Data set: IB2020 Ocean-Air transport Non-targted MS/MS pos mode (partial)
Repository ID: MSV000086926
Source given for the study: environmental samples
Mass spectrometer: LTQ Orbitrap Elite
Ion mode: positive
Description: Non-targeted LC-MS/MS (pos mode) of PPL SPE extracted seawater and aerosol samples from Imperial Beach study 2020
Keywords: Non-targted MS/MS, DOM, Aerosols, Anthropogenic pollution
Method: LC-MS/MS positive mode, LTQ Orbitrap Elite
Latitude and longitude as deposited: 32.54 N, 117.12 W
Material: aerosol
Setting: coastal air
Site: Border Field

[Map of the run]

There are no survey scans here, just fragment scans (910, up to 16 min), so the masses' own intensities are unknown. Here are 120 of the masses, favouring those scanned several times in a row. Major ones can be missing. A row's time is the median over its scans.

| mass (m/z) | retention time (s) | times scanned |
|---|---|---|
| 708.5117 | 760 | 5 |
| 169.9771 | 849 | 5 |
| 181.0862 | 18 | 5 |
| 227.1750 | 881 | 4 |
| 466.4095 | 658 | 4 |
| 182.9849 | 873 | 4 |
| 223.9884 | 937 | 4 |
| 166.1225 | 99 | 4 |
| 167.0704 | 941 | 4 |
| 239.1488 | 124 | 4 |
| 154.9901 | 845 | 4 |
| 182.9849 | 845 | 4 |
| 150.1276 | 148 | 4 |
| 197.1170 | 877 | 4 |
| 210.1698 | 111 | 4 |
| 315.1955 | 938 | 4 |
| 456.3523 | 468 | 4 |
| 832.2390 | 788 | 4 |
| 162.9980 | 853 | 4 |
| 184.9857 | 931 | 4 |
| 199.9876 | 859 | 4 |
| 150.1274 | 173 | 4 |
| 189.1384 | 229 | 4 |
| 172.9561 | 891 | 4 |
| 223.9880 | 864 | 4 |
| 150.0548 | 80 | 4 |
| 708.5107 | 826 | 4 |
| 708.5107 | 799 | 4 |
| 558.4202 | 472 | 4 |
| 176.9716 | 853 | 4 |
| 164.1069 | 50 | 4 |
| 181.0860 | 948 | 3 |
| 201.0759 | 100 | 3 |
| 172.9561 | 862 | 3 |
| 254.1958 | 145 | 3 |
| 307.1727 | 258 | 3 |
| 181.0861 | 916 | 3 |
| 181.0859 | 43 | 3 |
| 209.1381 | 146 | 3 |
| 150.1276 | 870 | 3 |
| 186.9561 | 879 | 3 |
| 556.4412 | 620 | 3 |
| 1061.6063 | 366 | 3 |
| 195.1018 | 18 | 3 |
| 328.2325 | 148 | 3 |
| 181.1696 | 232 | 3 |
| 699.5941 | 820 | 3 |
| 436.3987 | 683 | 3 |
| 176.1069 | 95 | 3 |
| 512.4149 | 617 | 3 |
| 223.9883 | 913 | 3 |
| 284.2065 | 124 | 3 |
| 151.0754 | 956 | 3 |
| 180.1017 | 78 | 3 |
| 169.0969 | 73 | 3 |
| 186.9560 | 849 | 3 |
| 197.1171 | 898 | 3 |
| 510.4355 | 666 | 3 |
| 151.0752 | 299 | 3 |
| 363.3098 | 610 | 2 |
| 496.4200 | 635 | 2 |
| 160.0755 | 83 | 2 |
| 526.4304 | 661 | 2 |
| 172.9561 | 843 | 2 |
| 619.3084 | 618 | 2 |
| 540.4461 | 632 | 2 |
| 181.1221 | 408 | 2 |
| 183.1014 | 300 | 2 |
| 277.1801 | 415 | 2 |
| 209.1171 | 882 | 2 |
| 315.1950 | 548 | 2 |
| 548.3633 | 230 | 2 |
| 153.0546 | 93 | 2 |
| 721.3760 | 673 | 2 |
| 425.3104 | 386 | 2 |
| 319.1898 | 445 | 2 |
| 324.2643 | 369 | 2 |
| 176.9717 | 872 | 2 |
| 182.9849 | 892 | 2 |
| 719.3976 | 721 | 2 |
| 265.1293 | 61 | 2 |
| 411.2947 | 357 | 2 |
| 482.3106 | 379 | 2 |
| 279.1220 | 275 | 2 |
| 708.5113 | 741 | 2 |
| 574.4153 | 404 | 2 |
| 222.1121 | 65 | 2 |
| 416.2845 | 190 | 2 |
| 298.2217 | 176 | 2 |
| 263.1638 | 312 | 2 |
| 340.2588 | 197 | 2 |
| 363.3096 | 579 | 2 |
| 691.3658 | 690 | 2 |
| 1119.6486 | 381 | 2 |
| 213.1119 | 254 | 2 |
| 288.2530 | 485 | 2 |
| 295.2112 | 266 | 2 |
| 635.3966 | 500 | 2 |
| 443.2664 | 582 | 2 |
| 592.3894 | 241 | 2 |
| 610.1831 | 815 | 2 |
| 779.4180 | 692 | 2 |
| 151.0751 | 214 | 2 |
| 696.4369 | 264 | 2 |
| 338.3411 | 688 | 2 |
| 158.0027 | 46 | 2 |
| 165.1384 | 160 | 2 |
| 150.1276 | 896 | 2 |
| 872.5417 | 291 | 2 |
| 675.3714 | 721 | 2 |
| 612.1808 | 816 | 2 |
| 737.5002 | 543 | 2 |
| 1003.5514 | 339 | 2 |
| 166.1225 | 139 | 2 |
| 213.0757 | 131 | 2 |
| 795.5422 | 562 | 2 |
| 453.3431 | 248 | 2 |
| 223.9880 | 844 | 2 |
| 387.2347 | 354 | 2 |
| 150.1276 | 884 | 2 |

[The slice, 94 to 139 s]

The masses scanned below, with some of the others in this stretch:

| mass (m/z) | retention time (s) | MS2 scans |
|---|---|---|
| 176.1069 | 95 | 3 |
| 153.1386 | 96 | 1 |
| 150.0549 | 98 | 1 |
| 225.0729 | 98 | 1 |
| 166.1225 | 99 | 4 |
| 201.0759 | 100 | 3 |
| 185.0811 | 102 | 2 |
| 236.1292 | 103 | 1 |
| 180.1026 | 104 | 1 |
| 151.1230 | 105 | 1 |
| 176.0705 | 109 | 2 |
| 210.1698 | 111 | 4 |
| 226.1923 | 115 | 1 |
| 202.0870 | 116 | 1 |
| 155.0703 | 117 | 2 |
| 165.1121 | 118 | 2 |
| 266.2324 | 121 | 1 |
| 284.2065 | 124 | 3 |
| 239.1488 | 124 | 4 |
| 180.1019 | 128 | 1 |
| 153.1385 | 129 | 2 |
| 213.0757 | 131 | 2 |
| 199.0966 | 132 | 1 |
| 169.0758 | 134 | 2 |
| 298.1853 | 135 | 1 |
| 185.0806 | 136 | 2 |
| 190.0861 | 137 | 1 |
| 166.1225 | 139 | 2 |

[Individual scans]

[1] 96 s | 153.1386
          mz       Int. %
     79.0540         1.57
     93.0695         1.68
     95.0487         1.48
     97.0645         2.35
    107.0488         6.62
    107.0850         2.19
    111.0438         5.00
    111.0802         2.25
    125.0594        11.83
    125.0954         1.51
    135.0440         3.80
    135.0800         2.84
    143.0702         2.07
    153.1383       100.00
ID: Tentative composition C9H17N2+. This spectrum alone may not be enough to confirm it.

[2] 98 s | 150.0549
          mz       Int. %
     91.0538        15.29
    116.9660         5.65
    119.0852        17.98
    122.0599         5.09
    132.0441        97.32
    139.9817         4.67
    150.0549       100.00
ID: Precursor loses H2O to 132.0441. Tentative formulas, best first: C8H8NO2+, score 0.95. Under C8H8NO2+: fragments: 132.0441 C8H6NO+, 122.0599 C7H8NO+, 91.0538 C7H7+. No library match.

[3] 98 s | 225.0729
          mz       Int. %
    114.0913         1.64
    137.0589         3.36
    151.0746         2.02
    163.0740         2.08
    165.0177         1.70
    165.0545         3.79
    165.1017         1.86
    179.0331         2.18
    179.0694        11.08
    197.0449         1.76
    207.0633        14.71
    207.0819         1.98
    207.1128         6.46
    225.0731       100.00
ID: Ion C9H14NaO5+, likely [M+Na]+ of C9H14O5; structure open.

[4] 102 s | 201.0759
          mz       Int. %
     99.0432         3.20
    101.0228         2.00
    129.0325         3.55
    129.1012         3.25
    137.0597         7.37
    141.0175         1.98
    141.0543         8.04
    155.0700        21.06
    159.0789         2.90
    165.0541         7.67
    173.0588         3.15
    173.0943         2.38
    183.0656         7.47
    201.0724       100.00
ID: Precursor loses H2O to 183.0656, 2 H2O to 165.0541, CH2O2 to 155.0700, C2H4O2 to 141.0543. Tentative formulas, best first: C9H13O5+, score 0.93. If right, neutral C9H12O5, [M+H]+. Under C9H13O5+: fragment formulas: 183.0656 C9H11O4+, 165.0541 C9H9O3+, 155.0700 C8H11O3+, 141.0543 C7H9O3+, 141.0175 C6H5O4+, 137.0597 C8H9O2+, 129.0325 C9H5O+, 101.0228 C4H5O3+, 99.0432 C5H7O2+. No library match.

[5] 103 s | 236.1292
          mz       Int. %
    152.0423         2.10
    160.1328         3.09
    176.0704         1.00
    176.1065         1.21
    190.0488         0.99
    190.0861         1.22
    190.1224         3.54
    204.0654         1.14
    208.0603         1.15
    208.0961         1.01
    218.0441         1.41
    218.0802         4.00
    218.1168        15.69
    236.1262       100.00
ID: Precursor loses CH2O2 to 190.1224. Fragments with one fitting formula: 160.1328 C8H18NO2+. Formula: undetermined. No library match.

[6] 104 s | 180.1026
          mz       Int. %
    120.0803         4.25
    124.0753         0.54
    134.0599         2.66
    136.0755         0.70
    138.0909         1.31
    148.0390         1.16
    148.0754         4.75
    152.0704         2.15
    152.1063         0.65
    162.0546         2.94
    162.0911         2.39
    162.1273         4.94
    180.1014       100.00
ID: Precursor loses H2O to 162.0911, CH4O to 148.0754, C2H6O to 134.0599, C2H4O2 to 120.0803. Fragments with one fitting formula: 152.1063 C9H14NO+, 152.0704 C8H10NO2+, 138.0909 C8H12NO+, 136.0755 C8H10NO+, 124.0753 C7H10NO+, 120.0803 C8H10N+. Formula: undetermined. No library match.

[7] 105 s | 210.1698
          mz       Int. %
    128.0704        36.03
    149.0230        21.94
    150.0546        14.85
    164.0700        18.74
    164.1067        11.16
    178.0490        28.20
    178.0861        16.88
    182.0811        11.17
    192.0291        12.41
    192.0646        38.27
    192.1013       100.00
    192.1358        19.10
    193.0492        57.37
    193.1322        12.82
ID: Tentative composition C9H24NO4+. This ion alone may not settle the call.

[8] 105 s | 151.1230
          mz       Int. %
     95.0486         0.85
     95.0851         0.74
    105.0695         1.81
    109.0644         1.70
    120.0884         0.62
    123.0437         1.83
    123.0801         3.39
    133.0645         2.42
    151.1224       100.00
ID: Fragments with one fitting formula: 105.0695 C8H9+, 95.0851 C7H11+. Formula: undetermined. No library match.

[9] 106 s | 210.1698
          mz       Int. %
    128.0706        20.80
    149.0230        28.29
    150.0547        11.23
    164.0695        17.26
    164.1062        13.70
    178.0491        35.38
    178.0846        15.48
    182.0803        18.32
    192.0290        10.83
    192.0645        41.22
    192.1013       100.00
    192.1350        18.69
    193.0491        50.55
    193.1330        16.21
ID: Tentative composition C9H24NO4+. This ion alone may not settle the call.

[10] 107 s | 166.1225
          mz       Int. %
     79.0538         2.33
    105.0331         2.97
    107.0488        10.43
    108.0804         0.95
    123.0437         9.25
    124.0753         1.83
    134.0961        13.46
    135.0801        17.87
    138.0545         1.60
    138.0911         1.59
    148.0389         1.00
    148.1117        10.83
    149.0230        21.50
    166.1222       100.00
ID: Ion formula C10H16NO+; adduct and structure open.
Peak assignments:
- 166.1222 C10H16NO+ precursor
- 148.1117 C10H14N+ (loss of H2O)
- 138.0911 C8H12NO+ (loss of C2H4)
- 135.0801 C9H11O+ (loss of CH5N)
- 134.0961 C9H12N+ (loss of CH4O)
- 124.0753 C7H10NO+ (loss of C3H6)
- 108.0804 C7H10N+ (loss of C3H6O)
- 107.0488 C7H7O+ (loss of C3H9N)
- 79.0538 C6H7+ (loss of C4H9NO)

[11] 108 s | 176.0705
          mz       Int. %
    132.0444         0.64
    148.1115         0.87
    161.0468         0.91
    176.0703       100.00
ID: Ion C10H10NO2+, likely [M+H]+ of C10H9NO2; structure open.
Peak assignments:
- 176.0703 C10H10NO2+ precursor
- 161.0468 C9H7NO2+•
- 132.0444 C8H6NO+ (loss of C2H4O)

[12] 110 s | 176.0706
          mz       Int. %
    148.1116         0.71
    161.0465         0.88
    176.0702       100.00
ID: Ion C10H10NO2+, likely [M+H]+ of C10H9NO2; structure open.
Peak assignments:
- 176.0702 C10H10NO2+ precursor
- 161.0465 C9H7NO2+•
Ranked candidates for C10H9NO2 [M+H]+:
- 4-Hydroxy-1-methyl-2-quinolone, Cn1c(=O)cc(O)c2ccccc21, p=0.23
- 4-Methoxy-1H-quinolin-2-one, COc1cc(O)nc2ccccc12, p=0.05
- something else, p=0.72

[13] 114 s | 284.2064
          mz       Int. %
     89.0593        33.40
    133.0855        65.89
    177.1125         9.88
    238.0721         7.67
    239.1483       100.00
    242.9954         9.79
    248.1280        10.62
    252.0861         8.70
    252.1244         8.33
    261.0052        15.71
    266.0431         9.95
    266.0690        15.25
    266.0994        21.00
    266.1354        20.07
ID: Ion C12H30NO6+, likely [M+NH4]+ of C12H26O6; structure open. Likely class: Organooxygen compounds.
Peak assignments:
- 239.1483 C10H23O6+ (loss of C2H7N)
- 133.0855 C6H13O3+
- 89.0593 C4H9O2+
Ranked candidates for C12H26O6 [M+NH4]+:
- 3,6,9,12,15-Pentaoxaheptadecan-1-ol, CCOCCOCCOCCOCCOCCO, p=0.41
- something else, p=0.59

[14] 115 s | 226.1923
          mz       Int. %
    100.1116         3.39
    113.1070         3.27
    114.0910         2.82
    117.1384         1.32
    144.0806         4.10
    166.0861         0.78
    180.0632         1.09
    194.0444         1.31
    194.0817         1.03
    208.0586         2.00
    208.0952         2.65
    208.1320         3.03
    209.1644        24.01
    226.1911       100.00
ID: Precursor loses NH3 to 209.1644. Fragments with one fitting formula: 117.1384 C6H17N2+, 114.0910 C6H12NO+, 113.1070 C6H13N2+, 100.1116 C6H14N+. Formula: undetermined. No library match.

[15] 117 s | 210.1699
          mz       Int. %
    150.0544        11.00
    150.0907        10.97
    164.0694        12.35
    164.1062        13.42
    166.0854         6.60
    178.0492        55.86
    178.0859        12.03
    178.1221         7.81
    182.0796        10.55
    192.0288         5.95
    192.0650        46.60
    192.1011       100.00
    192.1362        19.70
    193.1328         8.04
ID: Tentative composition C9H24NO4+. This ion alone may not settle the call.

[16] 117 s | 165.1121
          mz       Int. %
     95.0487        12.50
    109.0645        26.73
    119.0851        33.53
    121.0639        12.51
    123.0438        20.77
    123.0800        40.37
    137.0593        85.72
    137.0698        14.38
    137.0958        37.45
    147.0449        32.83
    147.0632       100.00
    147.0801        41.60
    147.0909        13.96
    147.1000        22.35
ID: Ion formula C7H17O4+; adduct and structure open. This scan alone may not settle the call.

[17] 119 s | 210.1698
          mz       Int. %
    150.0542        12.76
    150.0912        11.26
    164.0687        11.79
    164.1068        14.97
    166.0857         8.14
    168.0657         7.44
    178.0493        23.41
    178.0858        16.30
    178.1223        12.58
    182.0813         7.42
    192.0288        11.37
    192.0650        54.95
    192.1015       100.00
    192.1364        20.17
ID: Tentative composition C9H24NO4+. This ion alone may not settle the call.

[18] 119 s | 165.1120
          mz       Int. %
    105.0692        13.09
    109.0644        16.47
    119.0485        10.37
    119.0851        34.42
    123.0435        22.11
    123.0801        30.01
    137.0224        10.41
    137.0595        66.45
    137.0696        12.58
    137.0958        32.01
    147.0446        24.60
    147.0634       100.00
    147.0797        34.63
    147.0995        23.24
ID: Ion formula C7H17O4+; adduct and structure open. This scan alone may not settle the call.

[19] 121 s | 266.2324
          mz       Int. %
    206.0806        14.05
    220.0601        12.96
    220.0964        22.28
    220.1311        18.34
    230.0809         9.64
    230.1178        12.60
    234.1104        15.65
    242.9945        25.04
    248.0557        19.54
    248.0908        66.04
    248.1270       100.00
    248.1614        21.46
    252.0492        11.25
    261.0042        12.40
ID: Formula: undetermined. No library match.

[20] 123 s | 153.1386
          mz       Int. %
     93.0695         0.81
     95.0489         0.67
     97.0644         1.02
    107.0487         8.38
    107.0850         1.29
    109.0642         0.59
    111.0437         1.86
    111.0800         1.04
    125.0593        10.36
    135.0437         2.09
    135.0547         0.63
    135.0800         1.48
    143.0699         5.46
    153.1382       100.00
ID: Tentative composition C9H17N2+. This spectrum alone may not be enough to confirm it.

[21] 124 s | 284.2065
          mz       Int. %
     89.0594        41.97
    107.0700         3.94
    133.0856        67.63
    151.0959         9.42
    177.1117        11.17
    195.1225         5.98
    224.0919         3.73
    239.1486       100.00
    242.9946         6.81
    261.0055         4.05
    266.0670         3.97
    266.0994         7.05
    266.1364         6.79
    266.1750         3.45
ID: [M+NH4]+ of C12H26O6; best candidate, uncertain: 3,6,9,12,15-Pentaoxaheptadecan-1-ol, CCOCCOCCOCCOCCOCCO.
Peak assignments:
- 239.1486 C10H23O6+ (loss of C2H7N)
- 195.1225 C8H19O5+ (loss of C4H11NO)
- 151.0959 C6H15O4+
- 133.0856 C6H13O3+
- 89.0594 C4H9O2+
Ranked candidates for C12H26O6 [M+NH4]+:
- 3,6,9,12,15-Pentaoxaheptadecan-1-ol, CCOCCOCCOCCOCCOCCO, p=0.52
- something else, p=0.48

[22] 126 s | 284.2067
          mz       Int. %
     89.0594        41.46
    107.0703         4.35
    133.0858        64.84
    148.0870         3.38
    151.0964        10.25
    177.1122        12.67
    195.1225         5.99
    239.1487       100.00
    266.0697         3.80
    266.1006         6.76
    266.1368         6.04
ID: [M+NH4]+ of C12H26O6; best candidate, uncertain: 3,6,9,12,15-Pentaoxaheptadecan-1-ol, CCOCCOCCOCCOCCOCCO.
Peak assignments:
- 239.1487 C10H23O6+ (loss of C2H7N)
- 195.1225 C8H19O5+ (loss of C4H11NO)
- 151.0964 C6H15O4+
- 133.0858 C6H13O3+
- 107.0703 C4H11O3+
- 89.0594 C4H9O2+
Ranked candidates for C12H26O6 [M+NH4]+:
- 3,6,9,12,15-Pentaoxaheptadecan-1-ol, CCOCCOCCOCCOCCOCCO, p=0.53
- something else, p=0.47

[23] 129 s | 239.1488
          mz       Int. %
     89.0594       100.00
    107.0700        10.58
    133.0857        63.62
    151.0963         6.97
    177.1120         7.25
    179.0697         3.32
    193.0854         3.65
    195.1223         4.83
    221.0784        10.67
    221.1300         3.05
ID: [M+H]+ of C10H22O6; probably pentaethylene glycol, OCCOCCOCCOCCOCCO or a near isomer.
Peak assignments:
- 195.1223 C8H19O5+ (loss of C2H4O)
- 177.1120 C8H17O4+ (loss of C2H6O2)
- 151.0963 C6H15O4+ (loss of C4H8O2)
- 133.0857 C6H13O3+
- 107.0700 C4H11O3+
- 89.0594 C4H9O2+
Ranked candidates for C10H22O6 [M+H]+:
- pentaethylene glycol, OCCOCCOCCOCCOCCO, p=0.50
- something else, p=0.50

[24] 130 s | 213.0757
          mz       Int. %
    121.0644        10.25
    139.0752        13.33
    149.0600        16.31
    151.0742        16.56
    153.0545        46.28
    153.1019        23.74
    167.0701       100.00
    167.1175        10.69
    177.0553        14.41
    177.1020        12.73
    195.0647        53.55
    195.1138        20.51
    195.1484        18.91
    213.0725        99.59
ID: Precursor loses H2O to 195.0647, CH2O2 to 167.0701, C2H4O2 to 153.0545, CH2O2 + H2O to 149.0600. Tentative formulas, best first: C10H13O5+, score 0.91. If right, neutral C10H12O5, [M+H]+. Under C10H13O5+: fragments: 195.0647 C10H11O4+, 167.0701 C9H11O3+, 153.0545 C8H9O3+, 151.0742 C9H11O2+, 149.0600 C9H9O2+, 139.0752 C8H11O2+, 121.0644 C8H9O+. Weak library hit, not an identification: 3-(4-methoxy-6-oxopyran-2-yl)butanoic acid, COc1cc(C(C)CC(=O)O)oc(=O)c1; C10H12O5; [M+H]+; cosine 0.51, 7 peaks.

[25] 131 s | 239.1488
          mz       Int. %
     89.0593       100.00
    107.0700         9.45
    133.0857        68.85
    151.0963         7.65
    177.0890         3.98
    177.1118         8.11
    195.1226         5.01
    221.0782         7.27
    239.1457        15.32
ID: [M+H]+ of C10H22O6; best candidate, uncertain: pentaethylene glycol, OCCOCCOCCOCCOCCO. Likely class: Organooxygen compounds.
Peak assignments:
- 239.1457 C10H23O6+ precursor
- 195.1226 C8H19O5+ (loss of C2H4O)
- 177.1118 C8H17O4+ (loss of C2H6O2)
- 151.0963 C6H15O4+ (loss of C4H8O2)
- 133.0857 C6H13O3+
- 107.0700 C4H11O3+
- 89.0593 C4H9O2+
Ranked candidates for C10H22O6 [M+H]+:
- pentaethylene glycol, OCCOCCOCCOCCOCCO, p=0.50
- something else, p=0.50

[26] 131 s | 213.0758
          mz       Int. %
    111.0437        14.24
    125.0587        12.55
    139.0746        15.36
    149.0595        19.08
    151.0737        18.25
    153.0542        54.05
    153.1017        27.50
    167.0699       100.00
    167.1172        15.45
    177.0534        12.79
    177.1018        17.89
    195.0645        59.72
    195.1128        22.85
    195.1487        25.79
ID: Ion C10H13O5+, likely [M+H]+ of C10H12O5; structure open.
Peak assignments:
- 195.0645 C10H11O4+ (loss of H2O)
- 177.0534 C10H9O3+ (loss of 2 H2O)
- 167.0699 C9H11O3+ (loss of CH2O2)
- 153.0542 C8H9O3+ (loss of C2H4O2)
- 149.0595 C9H9O2+ (loss of CH2O2 + H2O)
- 139.0746 C8H11O2+ (loss of C2H2O3)
- 125.0587 C7H9O2+ (loss of C3H4O3)
- 111.0437 C6H7O2+

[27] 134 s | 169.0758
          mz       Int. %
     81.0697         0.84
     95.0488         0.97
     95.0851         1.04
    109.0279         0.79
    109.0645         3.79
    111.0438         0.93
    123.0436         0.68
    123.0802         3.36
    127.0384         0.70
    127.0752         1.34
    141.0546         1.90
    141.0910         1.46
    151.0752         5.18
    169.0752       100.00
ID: Fragments with one fitting formula: 95.0851 C7H11+, 81.0697 C6H9+. Formula: undetermined. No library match.

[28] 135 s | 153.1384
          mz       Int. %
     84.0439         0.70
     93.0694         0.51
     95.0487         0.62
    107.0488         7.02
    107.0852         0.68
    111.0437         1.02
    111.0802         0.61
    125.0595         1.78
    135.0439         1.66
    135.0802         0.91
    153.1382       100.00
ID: Tentative composition C9H17N2+. This scan alone may not settle the call.

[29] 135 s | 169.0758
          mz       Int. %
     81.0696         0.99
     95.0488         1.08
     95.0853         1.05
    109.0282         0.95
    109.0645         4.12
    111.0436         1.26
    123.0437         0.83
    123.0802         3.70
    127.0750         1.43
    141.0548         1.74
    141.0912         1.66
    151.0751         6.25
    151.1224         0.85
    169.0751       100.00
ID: Fragments with one fitting formula: 95.0853 C7H11+, 81.0696 C6H9+. Formula: undetermined. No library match.

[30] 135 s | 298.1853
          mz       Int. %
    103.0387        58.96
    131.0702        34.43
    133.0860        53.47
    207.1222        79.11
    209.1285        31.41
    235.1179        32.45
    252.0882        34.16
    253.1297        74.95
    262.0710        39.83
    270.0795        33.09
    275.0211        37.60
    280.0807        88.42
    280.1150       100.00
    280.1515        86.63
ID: Ion formula C12H28NO7+; adduct and structure open. This scan alone may not settle the call.

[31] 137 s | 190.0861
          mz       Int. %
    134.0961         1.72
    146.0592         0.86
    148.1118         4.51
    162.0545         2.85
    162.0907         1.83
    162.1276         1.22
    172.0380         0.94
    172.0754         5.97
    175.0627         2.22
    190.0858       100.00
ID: Ion C11H12NO2+, likely [M+H]+ of C11H11NO2; structure open.
Peak assignments:
- 190.0858 C11H12NO2+ precursor
- 175.0627 C10H9NO2+•
- 172.0754 C11H10NO+ (loss of H2O)
- 162.0907 C10H12NO+ (loss of CO)
- 162.0545 C9H8NO2+ (loss of C2H4)
- 146.0592 C9H8NO+ (loss of C2H4O)
- 134.0961 C9H12N+ (loss of C2O2)

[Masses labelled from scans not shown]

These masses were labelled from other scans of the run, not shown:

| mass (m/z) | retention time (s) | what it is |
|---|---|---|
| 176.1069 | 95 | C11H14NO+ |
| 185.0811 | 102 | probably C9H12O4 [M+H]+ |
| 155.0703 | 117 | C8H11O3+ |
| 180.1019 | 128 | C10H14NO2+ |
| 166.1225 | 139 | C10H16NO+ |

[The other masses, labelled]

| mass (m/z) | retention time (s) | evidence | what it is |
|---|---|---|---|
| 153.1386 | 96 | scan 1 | tentatively C9H17N2+ |
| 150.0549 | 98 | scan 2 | not assigned |
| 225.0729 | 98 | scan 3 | probably C9H14O5 [M+Na]+ |
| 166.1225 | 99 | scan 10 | C10H16NO+ |
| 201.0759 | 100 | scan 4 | not assigned |
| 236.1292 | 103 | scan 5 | not assigned |
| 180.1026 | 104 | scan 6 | not assigned |
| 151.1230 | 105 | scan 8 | not assigned |
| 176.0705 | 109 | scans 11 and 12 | probably C10H9NO2 [M+H]+ |
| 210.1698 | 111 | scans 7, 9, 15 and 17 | tentatively C9H24NO4+ |
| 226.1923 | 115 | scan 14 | not assigned |
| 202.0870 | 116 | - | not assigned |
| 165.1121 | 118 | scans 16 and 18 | probably C7H17O4+ |
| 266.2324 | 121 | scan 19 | not assigned |
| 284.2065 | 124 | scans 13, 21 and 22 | tentatively 3,6,9,12,15-Pentaoxaheptadecan-1-ol, C12H26O6 [M+NH4]+, usually a lab contaminant |
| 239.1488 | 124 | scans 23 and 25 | likely pentaethylene glycol or an isomer, C10H22O6 [M+H]+, usually a lab contaminant |
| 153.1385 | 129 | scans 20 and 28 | tentatively C9H17N2+ |
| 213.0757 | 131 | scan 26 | probably C10H12O5 [M+H]+ |
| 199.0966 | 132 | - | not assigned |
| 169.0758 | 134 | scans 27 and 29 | not assigned |
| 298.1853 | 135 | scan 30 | probably C12H28NO7+ |
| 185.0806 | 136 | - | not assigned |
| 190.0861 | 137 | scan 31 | probably C11H11NO2 [M+H]+ |